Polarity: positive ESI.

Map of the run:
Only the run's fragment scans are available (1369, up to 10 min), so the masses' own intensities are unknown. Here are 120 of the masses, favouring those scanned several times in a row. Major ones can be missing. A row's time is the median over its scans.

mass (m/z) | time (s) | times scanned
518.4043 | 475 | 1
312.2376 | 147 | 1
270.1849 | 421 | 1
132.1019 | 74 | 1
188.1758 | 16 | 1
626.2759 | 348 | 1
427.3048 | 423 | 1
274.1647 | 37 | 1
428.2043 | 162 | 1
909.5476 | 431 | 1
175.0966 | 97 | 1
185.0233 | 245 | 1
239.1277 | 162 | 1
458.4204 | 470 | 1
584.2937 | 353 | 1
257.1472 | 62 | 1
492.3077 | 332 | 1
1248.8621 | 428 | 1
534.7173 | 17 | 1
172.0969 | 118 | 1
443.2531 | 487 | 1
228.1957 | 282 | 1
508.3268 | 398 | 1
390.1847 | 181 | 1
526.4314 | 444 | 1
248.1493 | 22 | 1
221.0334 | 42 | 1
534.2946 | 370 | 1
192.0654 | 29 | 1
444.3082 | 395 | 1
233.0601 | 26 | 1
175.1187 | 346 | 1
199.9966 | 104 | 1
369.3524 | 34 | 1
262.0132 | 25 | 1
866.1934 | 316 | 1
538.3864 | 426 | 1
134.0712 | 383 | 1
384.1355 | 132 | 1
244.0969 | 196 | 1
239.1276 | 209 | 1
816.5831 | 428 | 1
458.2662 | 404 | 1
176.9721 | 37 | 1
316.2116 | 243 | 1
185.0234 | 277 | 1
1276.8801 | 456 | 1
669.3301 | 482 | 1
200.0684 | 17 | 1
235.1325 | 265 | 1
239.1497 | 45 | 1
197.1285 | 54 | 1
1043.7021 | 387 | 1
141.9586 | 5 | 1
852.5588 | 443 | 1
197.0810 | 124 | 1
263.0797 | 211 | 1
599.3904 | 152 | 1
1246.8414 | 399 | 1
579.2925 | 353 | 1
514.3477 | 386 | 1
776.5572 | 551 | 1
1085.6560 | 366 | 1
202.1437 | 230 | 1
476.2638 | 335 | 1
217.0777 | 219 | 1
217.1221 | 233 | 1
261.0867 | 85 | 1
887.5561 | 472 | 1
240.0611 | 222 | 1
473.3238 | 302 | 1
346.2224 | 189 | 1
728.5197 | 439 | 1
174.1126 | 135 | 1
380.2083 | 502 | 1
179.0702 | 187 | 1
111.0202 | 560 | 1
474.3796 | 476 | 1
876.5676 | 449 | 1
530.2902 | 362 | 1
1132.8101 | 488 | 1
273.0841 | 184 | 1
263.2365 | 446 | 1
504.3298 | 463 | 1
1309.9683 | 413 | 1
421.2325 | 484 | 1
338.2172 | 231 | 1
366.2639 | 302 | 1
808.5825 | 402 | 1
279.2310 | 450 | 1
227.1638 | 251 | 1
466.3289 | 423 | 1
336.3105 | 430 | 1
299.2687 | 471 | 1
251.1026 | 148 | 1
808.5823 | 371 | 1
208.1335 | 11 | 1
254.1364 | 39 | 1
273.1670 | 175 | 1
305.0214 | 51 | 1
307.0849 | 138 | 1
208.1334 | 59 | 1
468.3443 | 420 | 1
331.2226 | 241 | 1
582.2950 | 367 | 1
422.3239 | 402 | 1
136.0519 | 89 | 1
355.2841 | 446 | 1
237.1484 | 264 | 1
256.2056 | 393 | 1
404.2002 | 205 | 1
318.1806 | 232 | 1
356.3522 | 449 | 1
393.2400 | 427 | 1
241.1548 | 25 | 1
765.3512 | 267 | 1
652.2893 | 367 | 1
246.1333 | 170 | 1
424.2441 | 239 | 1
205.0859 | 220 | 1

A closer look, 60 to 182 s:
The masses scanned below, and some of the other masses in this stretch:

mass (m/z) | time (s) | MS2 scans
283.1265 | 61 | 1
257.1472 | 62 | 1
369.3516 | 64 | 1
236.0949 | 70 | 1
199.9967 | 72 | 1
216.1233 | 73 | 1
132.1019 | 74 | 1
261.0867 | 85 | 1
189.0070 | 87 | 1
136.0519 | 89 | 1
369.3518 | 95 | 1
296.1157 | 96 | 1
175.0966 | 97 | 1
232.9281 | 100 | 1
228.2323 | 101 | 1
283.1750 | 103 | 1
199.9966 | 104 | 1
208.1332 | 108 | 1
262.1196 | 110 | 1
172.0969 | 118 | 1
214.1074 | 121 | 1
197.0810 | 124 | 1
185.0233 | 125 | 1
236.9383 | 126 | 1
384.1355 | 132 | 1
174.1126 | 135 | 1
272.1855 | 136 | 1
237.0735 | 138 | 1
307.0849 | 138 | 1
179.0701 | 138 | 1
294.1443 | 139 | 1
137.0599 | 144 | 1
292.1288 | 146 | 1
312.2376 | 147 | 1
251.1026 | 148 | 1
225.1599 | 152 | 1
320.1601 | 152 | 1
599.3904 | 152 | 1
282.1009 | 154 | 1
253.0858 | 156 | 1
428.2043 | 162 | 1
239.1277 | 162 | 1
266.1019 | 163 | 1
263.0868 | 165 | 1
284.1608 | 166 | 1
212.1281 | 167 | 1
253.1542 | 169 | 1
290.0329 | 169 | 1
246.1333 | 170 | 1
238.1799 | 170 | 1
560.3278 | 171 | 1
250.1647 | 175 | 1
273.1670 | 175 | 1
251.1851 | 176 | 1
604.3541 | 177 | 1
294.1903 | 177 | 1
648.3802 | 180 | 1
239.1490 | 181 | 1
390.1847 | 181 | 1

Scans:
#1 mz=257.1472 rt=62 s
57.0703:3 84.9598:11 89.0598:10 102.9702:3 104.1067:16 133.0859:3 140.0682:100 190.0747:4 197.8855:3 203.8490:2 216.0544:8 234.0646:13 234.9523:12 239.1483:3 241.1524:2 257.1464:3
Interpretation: Ion formula C10H22N2NaO4+; adduct and structure open.
Peaks:
  257.1464 C10H22N2NaO4+ precursor
  140.0682 C5H11NNaO2+
  104.1067 C5H14NO+
  89.0598 C4H9O2+

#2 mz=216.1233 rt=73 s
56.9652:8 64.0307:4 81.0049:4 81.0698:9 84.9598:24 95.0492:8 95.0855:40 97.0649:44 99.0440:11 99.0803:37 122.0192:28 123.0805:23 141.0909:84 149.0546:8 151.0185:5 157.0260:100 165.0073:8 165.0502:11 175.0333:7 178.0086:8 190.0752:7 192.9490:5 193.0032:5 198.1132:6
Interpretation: Ion formula C10H18NO4+; adduct and structure open. Class: Carboxylic acids and derivatives.
Peaks:
  198.1132 C10H16NO3+
  141.0909 C8H13O2+
  123.0805 C8H11O+
  99.0803 C6H11O+
  99.0440 C5H7O2+
  97.0649 C6H9O+
  95.0855 C7H11+
  95.0492 C6H7O+
  81.0698 C6H9+

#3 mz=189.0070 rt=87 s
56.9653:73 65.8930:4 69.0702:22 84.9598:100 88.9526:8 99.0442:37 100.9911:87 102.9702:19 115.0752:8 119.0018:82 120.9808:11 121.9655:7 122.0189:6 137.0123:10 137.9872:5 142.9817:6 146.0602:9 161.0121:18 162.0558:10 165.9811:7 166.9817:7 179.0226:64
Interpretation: Reads as calcium adduct ion (CaC5H9O5+).

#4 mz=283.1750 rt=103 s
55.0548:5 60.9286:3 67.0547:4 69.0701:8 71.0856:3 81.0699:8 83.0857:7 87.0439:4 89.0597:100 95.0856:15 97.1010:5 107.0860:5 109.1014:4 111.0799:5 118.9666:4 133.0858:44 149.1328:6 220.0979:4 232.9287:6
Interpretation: Hexaethylene glycol, OCCOCCOCCOCCOCCOCCO; C12H26O7, [M+H]+. No standard was run.
Peaks:
  149.1328 C11H17+
  133.0858 C6H13O3+
  111.0799 C7H11O+
  109.1014 C8H13+
  107.0860 C8H11+
  97.1010 C7H13+
  95.0856 C7H11+
  89.0597 C4H9O2+
  87.0439 C4H7O2+
  83.0857 C6H11+
  81.0699 C6H9+
  69.0701 C5H9+
  67.0547 C5H7+
  55.0548 C4H7+
Chance of each structure for C12H26O7 [M+H]+:
  Hexaethylene glycol, OCCOCCOCCOCCOCCOCCO: 91%
  none of these: 9%

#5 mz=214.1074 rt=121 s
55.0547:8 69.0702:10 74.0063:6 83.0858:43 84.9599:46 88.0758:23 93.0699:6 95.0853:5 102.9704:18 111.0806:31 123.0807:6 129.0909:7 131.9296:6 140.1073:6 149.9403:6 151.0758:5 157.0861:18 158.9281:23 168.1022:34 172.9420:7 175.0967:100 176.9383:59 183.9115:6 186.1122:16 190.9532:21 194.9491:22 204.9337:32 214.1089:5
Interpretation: Suberyl glycine, O=C(O)CCCCCCC(=O)NCC(=O)O; C10H17NO5, [M+H-H2O]+. No standard was run. Class: Carboxylic acids and derivatives.
Peaks:
  214.1089 C10H16NO4+ precursor
  186.1122 C9H16NO3+
  175.0967 C8H15O4+
  168.1022 C9H14NO2+
  157.0861 C8H13O3+
  151.0758 C9H11O2+
  140.1073 C8H14NO+
  129.0909 C7H13O2+
  123.0807 C8H11O+
  111.0806 C7H11O+
  95.0853 C7H11+
  93.0699 C7H9+
  88.0758 C4H10NO+
  83.0858 C6H11+
  69.0702 C5H9+
  55.0547 C4H7+
Chance of each structure for C10H17NO5 [M+H-H2O]+:
  Suberyl glycine, O=C(O)CCCCCCC(=O)NCC(=O)O: 91%
  none of these: 9%

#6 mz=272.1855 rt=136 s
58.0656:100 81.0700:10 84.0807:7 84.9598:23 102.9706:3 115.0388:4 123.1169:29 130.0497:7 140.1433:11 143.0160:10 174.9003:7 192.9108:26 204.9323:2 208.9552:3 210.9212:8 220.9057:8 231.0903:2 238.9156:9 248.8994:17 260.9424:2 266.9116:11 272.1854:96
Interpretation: Ion C14H26NO4+, likely [M+H]+ of C14H25NO4; structure open.
Peaks:
  272.1854 C14H26NO4+ precursor
  140.1433 C9H18N+
  130.0497 C5H8NO3+
  123.1169 C9H15+
  115.0388 C5H7O3+
  84.0807 C5H10N+
  81.0700 C6H9+
  58.0656 C3H8N+

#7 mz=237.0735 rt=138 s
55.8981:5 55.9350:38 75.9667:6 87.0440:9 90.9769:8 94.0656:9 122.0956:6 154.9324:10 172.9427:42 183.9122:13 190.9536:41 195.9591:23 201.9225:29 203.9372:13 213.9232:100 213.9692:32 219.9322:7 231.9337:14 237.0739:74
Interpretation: Best ion formula, uncertain: C10H14NaO5+. Another ion of the same compound would help confirm this. Some main peaks are unassigned, so the spectrum may be mixed.

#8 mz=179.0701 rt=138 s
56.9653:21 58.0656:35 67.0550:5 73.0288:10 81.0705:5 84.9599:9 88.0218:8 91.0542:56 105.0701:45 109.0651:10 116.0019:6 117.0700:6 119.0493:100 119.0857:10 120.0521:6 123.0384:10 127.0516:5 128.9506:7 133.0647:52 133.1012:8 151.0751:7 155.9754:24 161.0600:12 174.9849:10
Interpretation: Ion C10H11O3+, likely [M+H]+ of C10H10O3; structure open.
Peaks:
  161.0600 C10H9O2+
  151.0751 C9H11O2+
  133.0647 C9H9O+
  119.0493 C8H7O+
  117.0700 C9H9+
  109.0651 C7H9O+
  105.0701 C8H9+
  91.0542 C7H7+
  81.0705 C6H9+
  73.0288 C3H5O2+
  67.0550 C5H7+

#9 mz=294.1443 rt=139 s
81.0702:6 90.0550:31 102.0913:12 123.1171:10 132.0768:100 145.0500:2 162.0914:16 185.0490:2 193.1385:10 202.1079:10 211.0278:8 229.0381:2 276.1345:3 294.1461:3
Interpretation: Formula C14H19N3O4 ([M+H]+), rings plus double bonds: 7. No structure assigned.
Peaks:
  294.1461 C14H20N3O4+ precursor
  202.1079 C9H16NO4+
  162.0914 C10H12NO+
  132.0768 C4H10N3O2+
  123.1171 C9H15+
  102.0913 C5H12NO+
  90.0550 C3H8NO2+
  81.0702 C6H9+

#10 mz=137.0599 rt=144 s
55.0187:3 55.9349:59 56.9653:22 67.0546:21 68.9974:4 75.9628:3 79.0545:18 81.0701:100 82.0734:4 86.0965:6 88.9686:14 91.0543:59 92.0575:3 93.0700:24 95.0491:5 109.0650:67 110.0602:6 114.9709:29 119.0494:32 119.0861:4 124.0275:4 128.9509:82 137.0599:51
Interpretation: Ion formula C8H9O2+; adduct and structure open.
Peaks:
  137.0599 C8H9O2+ precursor
  119.0494 C8H7O+
  109.0650 C7H9O+
  95.0491 C6H7O+
  93.0700 C7H9+
  91.0543 C7H7+
  81.0701 C6H9+
  79.0545 C6H7+
  67.0546 C5H7+
Chance of each structure for C8H8O2 [M+H]+:
  2,5-Dimethyl-1,4-benzoquinone, CC1=CC(=O)C(C)=CC1=O: 15%
  Phenylacetic acid, O=C(O)Cc1ccccc1: 5%
  none of these: 80%

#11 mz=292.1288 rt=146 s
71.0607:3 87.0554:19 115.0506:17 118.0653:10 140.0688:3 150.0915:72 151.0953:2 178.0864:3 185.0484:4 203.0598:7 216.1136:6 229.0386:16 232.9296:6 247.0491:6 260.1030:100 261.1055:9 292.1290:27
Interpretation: Ion formula C14H18N3O4+; adduct and structure open. Another ion of the same compound would help confirm this.
Peaks:
  292.1290 C14H18N3O4+ precursor
  260.1030 C13H14N3O3+
  216.1136 C12H14N3O+
  150.0915 C9H12NO+
  118.0653 C8H8N+
  115.0506 C4H7N2O2+
  87.0554 C3H7N2O+

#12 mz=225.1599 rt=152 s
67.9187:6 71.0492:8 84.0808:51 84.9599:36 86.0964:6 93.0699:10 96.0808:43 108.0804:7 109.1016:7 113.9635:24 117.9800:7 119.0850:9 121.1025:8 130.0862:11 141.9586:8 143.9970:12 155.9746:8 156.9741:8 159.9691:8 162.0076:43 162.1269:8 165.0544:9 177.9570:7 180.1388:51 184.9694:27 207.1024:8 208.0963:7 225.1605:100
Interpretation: Best ion formula, uncertain: C12H21N2O2+.

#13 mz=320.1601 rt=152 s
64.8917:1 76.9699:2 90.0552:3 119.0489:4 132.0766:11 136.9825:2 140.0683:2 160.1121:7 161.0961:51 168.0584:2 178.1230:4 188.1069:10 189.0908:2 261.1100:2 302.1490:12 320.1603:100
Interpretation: Best ion formula, uncertain: C16H22N3O4+. Another ion of the same compound would help confirm this.
Peaks:
  320.1603 C16H22N3O4+ precursor
  302.1490 C16H20N3O3+
  188.1069 C12H14NO+
  178.1230 C11H16NO+
  161.0961 C11H13O+
  160.1121 C11H14N+
  132.0766 C4H10N3O2+
  119.0489 C8H7O+
  90.0552 C3H8NO2+

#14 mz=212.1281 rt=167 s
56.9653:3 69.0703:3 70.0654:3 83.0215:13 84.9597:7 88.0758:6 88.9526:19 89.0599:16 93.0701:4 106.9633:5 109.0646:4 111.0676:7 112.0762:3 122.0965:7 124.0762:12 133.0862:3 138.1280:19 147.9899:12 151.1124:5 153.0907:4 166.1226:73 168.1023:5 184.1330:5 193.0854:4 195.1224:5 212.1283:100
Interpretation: Ion formula C11H18NO3+; adduct and structure open.
Peaks:
  212.1283 C11H18NO3+ precursor
  184.1330 C10H18NO2+
  168.1023 C9H14NO2+
  166.1226 C10H16NO+
  153.0907 C9H13O2+
  151.1124 C10H15O+
  138.1280 C9H16N+
  124.0762 C7H10NO+
  122.0965 C8H12N+
  112.0762 C6H10NO+
  109.0646 C7H9O+
  93.0701 C7H9+
  88.0758 C4H10NO+
  69.0703 C5H9+

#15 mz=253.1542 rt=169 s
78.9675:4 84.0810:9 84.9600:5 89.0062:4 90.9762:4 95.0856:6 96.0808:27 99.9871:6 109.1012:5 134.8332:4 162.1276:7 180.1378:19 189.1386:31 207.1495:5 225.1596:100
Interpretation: Best ion formula, uncertain: C13H21N2O3+.
Peaks:
  225.1596 C12H21N2O2+
  207.1495 C12H19N2O+
  189.1386 C12H17N2+
  180.1378 C11H18NO+
  162.1276 C11H16N+
  109.1012 C8H13+
  96.0808 C6H10N+
  95.0856 C7H11+
  84.0810 C5H10N+

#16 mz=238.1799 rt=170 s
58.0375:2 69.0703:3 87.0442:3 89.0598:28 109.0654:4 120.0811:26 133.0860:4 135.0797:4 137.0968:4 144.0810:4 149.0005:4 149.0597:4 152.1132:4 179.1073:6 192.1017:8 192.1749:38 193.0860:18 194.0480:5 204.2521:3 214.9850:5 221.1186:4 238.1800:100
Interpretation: Best ion formula, uncertain: C14H24NO2+.
Peaks:
  238.1800 C14H24NO2+ precursor
  192.1749 C13H22N+
  179.1073 C11H15O2+
  137.0968 C9H13O+
  135.0797 C9H11O+
  120.0811 C8H10N+
  109.0654 C7H9O+
  87.0442 C4H7O2+
  69.0703 C5H9+

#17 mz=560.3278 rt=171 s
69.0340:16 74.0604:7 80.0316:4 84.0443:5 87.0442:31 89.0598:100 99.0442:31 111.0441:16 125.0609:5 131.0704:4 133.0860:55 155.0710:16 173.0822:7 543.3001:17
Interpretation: Ion formula C24H50NO13+; adduct and structure open.
Peaks:
  543.3001 C24H47O13+
  155.0710 C8H11O3+
  133.0860 C6H13O3+
  131.0704 C6H11O3+
  111.0441 C6H7O2+
  99.0442 C5H7O2+
  89.0598 C4H9O2+
  87.0442 C4H7O2+
  69.0340 C4H5O+

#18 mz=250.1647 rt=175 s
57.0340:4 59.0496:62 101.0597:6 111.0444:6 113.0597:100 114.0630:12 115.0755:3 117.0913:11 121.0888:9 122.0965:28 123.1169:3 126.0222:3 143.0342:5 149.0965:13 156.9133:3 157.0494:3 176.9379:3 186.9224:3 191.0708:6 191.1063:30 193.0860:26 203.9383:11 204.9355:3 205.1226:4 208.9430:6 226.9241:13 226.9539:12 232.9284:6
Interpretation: Ion formula C11H24NO5+; adduct and structure open.
Peaks:
  149.0965 C10H13O+
  117.0913 C6H13O2+
  113.0597 C6H9O2+
  111.0444 C6H7O2+
  101.0597 C5H9O2+
  59.0496 C3H7O+
  57.0340 C3H5O+

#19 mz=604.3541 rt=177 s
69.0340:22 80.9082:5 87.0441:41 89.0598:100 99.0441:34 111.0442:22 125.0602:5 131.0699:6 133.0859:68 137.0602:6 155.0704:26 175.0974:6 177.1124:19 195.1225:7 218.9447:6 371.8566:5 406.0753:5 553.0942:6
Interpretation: Ion C26H54NO14+, likely [M+NH4]+ of C26H50O14; structure open.
Peaks:
  195.1225 C8H19O5+
  177.1124 C8H17O4+
  175.0974 C8H15O4+
  155.0704 C8H11O3+
  137.0602 C8H9O2+
  133.0859 C6H13O3+
  131.0699 C6H11O3+
  125.0602 C7H9O2+
  111.0442 C6H7O2+
  99.0441 C5H7O2+
  89.0598 C4H9O2+
  87.0441 C4H7O2+
  69.0340 C4H5O+
Chance of each structure for C26H50O14 [M+NH4]+:
  OCCOCCOCCOCCOCCOC1COC2C(OCCOCCOCCOCCOCCO)COC12 (in silico): 11%
  OCCOCCOCCOCCOCCOCCOC1COC2C(OCCOCCOCCOCCO)COC12 (in silico): 4%
  none of these: 85%

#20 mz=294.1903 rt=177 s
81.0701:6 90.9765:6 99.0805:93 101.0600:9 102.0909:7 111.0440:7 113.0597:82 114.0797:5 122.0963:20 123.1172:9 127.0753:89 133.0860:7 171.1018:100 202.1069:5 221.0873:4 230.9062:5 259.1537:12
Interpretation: Ion C13H28NO6+, likely [M+NH4]+ of C13H24O6; structure open.
Peaks:
  259.1537 C13H23O5+
  133.0860 C6H13O3+
  127.0753 C7H11O2+
  123.1172 C9H15+
  113.0597 C6H9O2+
  111.0440 C6H7O2+
  101.0600 C5H9O2+
  99.0805 C6H11O+
  81.0701 C6H9+
Chance of each structure for C13H24O6 [M+NH4]+:
  CC(=O)CCCCC(=O)OCCOCCOCCO (in silico): 17%
  none of these: 83%

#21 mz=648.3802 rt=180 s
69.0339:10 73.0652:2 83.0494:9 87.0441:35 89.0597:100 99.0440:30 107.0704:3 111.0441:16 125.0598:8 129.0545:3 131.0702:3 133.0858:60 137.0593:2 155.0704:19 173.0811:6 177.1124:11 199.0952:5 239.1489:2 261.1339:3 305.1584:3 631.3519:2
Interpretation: Ion C28H58NO15+, likely [M+NH4]+ of C28H54O15; structure open.
Peaks:
  177.1124 C8H17O4+
  173.0811 C8H13O4+
  155.0704 C8H11O3+
  133.0858 C6H13O3+
  125.0598 C7H9O2+
  111.0441 C6H7O2+
  99.0440 C5H7O2+
  89.0597 C4H9O2+
  87.0441 C4H7O2+
  83.0494 C5H7O+
  69.0339 C4H5O+
Chance of each structure for C28H54O15 [M+NH4]+:
  OCCOCCOCCOCCOCCOCCOC1COC2C(OCCOCCOCCOCCOCCO)COC12 (in silico): 14%
  none of these: 86%

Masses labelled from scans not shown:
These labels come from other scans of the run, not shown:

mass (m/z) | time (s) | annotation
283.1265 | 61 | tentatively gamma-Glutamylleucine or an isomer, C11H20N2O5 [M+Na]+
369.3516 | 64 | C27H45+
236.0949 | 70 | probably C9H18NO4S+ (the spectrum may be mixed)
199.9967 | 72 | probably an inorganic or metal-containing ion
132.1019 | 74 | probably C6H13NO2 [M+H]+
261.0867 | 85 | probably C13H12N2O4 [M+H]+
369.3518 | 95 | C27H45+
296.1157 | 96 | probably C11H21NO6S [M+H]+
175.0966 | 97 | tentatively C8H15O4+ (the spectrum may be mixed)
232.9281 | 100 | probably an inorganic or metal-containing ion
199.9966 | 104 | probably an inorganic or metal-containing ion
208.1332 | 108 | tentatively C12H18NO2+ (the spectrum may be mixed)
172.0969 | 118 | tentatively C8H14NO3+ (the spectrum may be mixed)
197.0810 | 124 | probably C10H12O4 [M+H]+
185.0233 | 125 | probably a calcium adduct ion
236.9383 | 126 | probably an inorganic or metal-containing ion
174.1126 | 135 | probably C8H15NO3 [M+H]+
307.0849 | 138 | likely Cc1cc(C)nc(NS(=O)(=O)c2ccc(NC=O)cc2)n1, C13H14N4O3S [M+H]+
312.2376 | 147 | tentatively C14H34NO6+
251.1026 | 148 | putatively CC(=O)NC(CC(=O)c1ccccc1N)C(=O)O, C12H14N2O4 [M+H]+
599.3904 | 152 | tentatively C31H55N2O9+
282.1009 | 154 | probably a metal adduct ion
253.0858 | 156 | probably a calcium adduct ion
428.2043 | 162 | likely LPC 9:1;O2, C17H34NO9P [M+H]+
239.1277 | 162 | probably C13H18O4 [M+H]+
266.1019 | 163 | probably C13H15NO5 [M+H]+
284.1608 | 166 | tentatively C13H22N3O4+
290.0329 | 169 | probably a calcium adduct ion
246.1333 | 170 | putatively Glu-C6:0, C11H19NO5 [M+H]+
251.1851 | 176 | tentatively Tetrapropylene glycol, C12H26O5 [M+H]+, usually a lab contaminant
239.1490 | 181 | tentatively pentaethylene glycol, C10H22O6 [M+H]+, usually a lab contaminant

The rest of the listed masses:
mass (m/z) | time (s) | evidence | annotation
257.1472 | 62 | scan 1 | C10H22N2NaO4+
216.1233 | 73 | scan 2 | C10H18NO4+
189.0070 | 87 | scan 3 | probably a calcium adduct ion
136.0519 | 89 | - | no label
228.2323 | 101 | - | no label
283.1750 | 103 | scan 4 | Hexaethylene glycol, C12H26O7 [M+H]+, usually a lab contaminant
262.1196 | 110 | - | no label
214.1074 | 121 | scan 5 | Suberyl glycine, C10H17NO5 [M+H-H2O]+
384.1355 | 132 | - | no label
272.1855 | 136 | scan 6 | probably C14H25NO4 [M+H]+
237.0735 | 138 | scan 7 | tentatively C10H14NaO5+ (the spectrum may be mixed)
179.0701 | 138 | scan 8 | probably C10H10O3 [M+H]+
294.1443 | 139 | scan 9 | probably C14H19N3O4 [M+H]+
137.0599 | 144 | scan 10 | C8H9O2+
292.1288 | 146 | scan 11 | probably C14H18N3O4+
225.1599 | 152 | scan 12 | tentatively C12H21N2O2+
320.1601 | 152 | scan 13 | tentatively C16H22N3O4+
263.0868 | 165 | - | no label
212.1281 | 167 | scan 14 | C11H18NO3+
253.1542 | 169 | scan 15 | tentatively C13H21N2O3+
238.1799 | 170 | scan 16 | tentatively C14H24NO2+
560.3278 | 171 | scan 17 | C24H50NO13+
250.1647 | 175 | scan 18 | C11H24NO5+
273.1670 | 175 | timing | probably [M+Na]+ of the molecule that gives 251.1851 (tentatively Tetrapropylene glycol), usually a lab contaminant
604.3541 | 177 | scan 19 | probably C26H50O14 [M+NH4]+
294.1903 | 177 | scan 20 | probably C13H24O6 [M+NH4]+
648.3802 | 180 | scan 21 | probably C28H54O15 [M+NH4]+
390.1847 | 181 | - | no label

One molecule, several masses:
- At 176 s, 2 masses probably come from one molecule, tentatively Tetrapropylene glycol (C12H26O5), usually a lab contaminant: 251.1851 [M+H]+ and 273.1670 [M+Na]+.